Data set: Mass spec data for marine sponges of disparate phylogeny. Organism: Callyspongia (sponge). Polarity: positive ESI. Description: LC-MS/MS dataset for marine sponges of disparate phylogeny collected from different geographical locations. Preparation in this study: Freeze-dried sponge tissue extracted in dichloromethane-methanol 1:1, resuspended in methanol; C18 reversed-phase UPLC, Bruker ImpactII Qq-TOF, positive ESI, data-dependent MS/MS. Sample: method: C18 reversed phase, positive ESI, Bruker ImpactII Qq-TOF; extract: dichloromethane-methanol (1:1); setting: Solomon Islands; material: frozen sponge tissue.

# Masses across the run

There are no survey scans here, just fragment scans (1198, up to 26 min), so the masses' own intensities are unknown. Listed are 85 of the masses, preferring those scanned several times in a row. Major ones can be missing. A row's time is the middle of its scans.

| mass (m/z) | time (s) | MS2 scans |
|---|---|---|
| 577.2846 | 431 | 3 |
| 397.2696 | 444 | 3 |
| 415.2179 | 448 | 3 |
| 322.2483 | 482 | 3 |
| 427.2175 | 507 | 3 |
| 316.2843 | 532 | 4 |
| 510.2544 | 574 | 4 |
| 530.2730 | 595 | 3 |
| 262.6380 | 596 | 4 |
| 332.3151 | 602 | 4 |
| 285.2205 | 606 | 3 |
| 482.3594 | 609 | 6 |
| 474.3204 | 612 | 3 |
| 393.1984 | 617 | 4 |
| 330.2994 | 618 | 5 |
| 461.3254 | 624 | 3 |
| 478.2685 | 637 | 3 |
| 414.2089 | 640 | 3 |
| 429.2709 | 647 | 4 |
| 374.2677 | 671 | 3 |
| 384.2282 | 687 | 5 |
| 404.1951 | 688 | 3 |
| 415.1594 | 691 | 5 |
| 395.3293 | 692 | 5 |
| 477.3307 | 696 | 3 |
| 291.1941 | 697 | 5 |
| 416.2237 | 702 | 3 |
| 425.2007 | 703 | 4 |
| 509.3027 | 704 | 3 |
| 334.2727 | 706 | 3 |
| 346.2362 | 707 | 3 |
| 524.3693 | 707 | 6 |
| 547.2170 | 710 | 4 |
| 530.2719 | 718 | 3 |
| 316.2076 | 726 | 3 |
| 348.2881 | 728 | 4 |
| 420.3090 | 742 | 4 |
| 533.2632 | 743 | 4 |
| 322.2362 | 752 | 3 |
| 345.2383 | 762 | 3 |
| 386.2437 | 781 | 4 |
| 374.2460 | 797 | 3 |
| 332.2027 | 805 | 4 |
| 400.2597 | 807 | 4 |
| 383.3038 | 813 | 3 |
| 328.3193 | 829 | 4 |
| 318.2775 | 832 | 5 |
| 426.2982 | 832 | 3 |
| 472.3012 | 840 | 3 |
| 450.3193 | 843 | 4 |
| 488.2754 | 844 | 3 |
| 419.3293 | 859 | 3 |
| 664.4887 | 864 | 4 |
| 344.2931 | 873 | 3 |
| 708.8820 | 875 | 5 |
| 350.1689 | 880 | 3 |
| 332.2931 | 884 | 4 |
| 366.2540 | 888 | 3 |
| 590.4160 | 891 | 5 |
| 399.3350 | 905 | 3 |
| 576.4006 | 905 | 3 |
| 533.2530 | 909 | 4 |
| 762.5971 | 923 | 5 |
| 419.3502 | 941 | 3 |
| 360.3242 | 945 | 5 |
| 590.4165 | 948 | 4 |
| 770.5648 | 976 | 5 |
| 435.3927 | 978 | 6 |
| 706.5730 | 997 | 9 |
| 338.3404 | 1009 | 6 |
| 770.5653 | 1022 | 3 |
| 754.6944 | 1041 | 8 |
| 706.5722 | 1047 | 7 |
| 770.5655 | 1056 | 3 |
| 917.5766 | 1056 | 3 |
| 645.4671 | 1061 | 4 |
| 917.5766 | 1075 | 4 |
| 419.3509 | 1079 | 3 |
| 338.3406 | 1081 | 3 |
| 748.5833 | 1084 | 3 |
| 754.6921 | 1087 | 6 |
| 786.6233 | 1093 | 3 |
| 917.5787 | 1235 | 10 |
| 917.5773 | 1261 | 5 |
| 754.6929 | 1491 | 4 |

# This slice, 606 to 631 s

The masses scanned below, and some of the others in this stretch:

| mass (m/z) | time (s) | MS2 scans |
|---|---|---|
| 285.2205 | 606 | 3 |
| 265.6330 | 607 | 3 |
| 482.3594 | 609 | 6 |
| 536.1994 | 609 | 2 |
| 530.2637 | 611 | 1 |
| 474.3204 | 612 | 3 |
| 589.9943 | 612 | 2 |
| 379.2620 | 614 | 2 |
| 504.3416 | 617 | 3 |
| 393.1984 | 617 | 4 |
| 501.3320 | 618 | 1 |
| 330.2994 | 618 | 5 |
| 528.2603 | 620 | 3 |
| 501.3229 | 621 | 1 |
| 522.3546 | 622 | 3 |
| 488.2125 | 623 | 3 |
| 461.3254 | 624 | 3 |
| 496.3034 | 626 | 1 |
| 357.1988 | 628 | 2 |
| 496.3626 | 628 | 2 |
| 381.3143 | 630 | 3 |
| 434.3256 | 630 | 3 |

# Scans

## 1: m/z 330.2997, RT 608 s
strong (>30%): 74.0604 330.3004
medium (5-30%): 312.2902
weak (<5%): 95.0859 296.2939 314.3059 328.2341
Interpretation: Composition C19H40NO3+; not identified further. Confidence 1.00.

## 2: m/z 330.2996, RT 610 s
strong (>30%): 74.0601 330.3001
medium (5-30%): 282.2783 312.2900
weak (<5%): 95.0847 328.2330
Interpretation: Peaks explained: 312.2900 C19H38NO2+, 74.0601 C3H8NO+. Composition C19H40NO3+; not identified further. Confidence 1.00.

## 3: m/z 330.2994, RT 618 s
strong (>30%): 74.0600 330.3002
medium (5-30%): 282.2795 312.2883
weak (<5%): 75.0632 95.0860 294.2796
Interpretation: Composition C19H40NO3+; not identified further. Confidence 1.00.

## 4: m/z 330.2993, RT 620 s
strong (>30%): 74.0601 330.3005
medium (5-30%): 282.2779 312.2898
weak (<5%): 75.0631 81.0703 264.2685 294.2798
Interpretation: Fragment formulas: 312.2898 C19H38NO2+, 282.2779 C18H36NO+, 81.0703 C6H9+, 74.0601 C3H8NO+. Composition C19H40NO3+; not identified further. Confidence 1.00.

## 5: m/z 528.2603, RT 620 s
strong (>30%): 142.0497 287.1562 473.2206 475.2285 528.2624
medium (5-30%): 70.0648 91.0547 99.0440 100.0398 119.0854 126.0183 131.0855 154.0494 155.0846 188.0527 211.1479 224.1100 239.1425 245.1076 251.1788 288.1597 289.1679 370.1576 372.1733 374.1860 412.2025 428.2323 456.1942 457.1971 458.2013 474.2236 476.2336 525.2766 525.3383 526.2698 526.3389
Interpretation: Small ions: 142.0497 C6H8NO3+, 126.0183 C5H4NO3+, 100.0398 C4H6NO2+, 99.0440 C5H7O2+, 70.0648 C4H8N+.

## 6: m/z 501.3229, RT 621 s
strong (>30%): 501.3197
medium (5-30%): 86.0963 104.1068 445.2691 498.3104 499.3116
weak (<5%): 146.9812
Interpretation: Small ions: 104.1068 C5H14NO+, 86.0963 C5H12N+. Often a marker: 104.1068 (choline), 86.0963 (leucine or isoleucine immonium); isomers are possible.

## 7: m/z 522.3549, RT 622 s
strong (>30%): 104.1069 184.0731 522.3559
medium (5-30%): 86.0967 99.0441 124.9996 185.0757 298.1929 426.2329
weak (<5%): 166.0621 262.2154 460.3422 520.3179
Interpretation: Assigned product ions: 184.0731 C5H15NO4P+, 104.1069 C5H14NO+, 99.0441 C5H7O2+. Fragments are those of a lysophosphatidylcholine. Mass fits LPC 18:1, C26H52NO7P, as [M+H]+. Double-bond position and branching are not determined.

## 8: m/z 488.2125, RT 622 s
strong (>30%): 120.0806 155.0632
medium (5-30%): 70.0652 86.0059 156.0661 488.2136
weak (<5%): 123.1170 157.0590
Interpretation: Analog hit: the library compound | C#CCCCC(=CCl)CCC(C)C(=O)N=C(C(=O)N1CCCC1c1nccs1)C(C)C | [M+H]+ | delta +26.0157 | +C2H2. Likely C26H34ClN3O2S, observed as [M+H]+. The scaffold is a hypothesis.

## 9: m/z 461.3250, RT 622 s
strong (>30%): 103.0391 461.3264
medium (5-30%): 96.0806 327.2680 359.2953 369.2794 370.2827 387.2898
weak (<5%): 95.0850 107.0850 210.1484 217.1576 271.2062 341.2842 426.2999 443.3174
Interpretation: Small ions: 107.0850 C8H11+, 103.0391 C4H7O3+, 96.0806 C6H10N+, 95.0850 C7H11+.

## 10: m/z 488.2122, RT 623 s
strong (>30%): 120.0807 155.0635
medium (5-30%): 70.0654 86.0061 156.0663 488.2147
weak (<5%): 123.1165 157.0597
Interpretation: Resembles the [M+H]+ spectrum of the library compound (C#CCCCC(=CCl)CCC(C)C(=O)N=C(C(=O)N1CCCC1c1nccs1)C(C)C, m/z 462.1977); the precursor differs by +C2H2. Formula C26H34ClN3O2S, [M+H]+. Treat the relationship as a lead only.

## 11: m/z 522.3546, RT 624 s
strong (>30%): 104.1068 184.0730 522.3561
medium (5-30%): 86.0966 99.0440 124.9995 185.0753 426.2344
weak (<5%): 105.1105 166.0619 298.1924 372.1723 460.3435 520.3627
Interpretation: Fragments: 184.0730 C5H15NO4P+, 124.9995 C2H6O4P+, 104.1068 C5H14NO+, 99.0440 C5H7O2+. [M+H]+ of LPC 18:1, C26H52NO7P (rule-based lipid annotation). Double-bond position and branching are not determined.

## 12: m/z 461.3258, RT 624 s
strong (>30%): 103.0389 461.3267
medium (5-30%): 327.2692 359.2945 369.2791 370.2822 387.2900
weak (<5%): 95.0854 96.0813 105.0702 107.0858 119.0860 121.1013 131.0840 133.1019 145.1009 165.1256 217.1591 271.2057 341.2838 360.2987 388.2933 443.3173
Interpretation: Small ions: 145.1009 C11H13+, 119.0860 C9H11+, 105.0702 C8H9+, 103.0389 C4H7O3+, 95.0854 C7H11+.

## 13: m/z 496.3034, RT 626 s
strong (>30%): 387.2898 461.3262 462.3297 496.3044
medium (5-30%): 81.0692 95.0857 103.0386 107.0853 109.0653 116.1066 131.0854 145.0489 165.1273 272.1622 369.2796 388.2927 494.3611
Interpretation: Tentative composition C28H43NNaO5+. This scan alone may not settle the call.

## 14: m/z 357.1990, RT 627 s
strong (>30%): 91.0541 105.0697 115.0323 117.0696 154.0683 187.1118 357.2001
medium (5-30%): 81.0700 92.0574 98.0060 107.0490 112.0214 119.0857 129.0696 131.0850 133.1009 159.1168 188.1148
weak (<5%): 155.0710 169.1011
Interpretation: Small ions: 117.0696 C9H9+, 107.0490 C7H7O+, 105.0697 C8H9+, 91.0541 C7H7+, 81.0700 C6H9+. Often a marker: 91.0541 (benzyl or tropylium); isomers are possible. Tentative formulas, best first: C21H29N2OS+, score 0.38.

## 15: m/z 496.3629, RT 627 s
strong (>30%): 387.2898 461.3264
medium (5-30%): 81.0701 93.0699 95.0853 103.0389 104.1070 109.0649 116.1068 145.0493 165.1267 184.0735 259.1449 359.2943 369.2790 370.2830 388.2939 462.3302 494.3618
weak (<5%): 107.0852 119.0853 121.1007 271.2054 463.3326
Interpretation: Mass differences fit H2O + NH3 to 461.3264. Small ions: 116.1068 C6H14NO+, 104.1070 C5H14NO+, 103.0389 C4H7O3+, 95.0853 C7H11+, 93.0699 C7H9+. Tentative formulas, best first: C28H50NO6+, score 0.33.

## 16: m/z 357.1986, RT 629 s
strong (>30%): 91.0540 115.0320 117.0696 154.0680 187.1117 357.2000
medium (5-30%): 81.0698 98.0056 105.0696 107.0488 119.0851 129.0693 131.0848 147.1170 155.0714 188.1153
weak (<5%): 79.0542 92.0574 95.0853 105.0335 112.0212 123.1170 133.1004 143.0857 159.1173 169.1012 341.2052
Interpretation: Small ions: 131.0848 C10H11+, 117.0696 C9H9+, 105.0696 C8H9+, 91.0540 C7H7+, 81.0698 C6H9+. Often a marker: 91.0540 (benzyl or tropylium); isomers are possible. Tentative formulas, best first: C21H29N2OS+, score 0.20.

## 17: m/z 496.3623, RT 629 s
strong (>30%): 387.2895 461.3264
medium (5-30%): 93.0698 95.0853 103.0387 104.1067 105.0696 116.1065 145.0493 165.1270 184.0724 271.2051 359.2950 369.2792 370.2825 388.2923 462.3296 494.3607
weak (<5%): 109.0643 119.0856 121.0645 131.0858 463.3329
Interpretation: Mass differences fit H2O + NH3 to 461.3264. Small ions: 105.0696 C8H9+, 104.1067 C5H14NO+, 103.0387 C4H7O3+, 95.0853 C7H11+, 93.0698 C7H9+. Tentative formulas, best first: C28H50NO6+, score 0.41.

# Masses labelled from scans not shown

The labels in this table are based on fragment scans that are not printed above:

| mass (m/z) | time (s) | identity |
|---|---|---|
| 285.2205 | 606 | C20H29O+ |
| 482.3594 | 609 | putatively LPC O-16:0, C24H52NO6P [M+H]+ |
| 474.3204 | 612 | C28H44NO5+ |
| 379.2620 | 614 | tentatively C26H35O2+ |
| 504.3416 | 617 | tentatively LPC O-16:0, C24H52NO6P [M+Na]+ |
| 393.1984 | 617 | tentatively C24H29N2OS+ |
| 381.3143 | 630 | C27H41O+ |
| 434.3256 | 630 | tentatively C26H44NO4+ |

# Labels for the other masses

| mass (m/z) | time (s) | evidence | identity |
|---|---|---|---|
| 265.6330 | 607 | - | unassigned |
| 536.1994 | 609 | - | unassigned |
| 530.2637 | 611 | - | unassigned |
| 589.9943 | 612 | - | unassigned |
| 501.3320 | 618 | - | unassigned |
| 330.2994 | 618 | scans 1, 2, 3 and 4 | C19H40NO3+ |
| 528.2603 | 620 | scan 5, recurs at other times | unassigned (perhaps background, or a peak's tail) |
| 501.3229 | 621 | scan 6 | unassigned |
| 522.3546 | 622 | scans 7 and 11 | LPC 18:1, C26H52NO7P [M+H]+ |
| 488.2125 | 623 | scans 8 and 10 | probably C26H34ClN3O2S [M+H]+ |
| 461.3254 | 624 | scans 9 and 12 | unassigned |
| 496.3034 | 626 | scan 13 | tentatively C28H43NNaO5+ |
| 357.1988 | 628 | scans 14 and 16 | unassigned |
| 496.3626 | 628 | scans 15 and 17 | unassigned |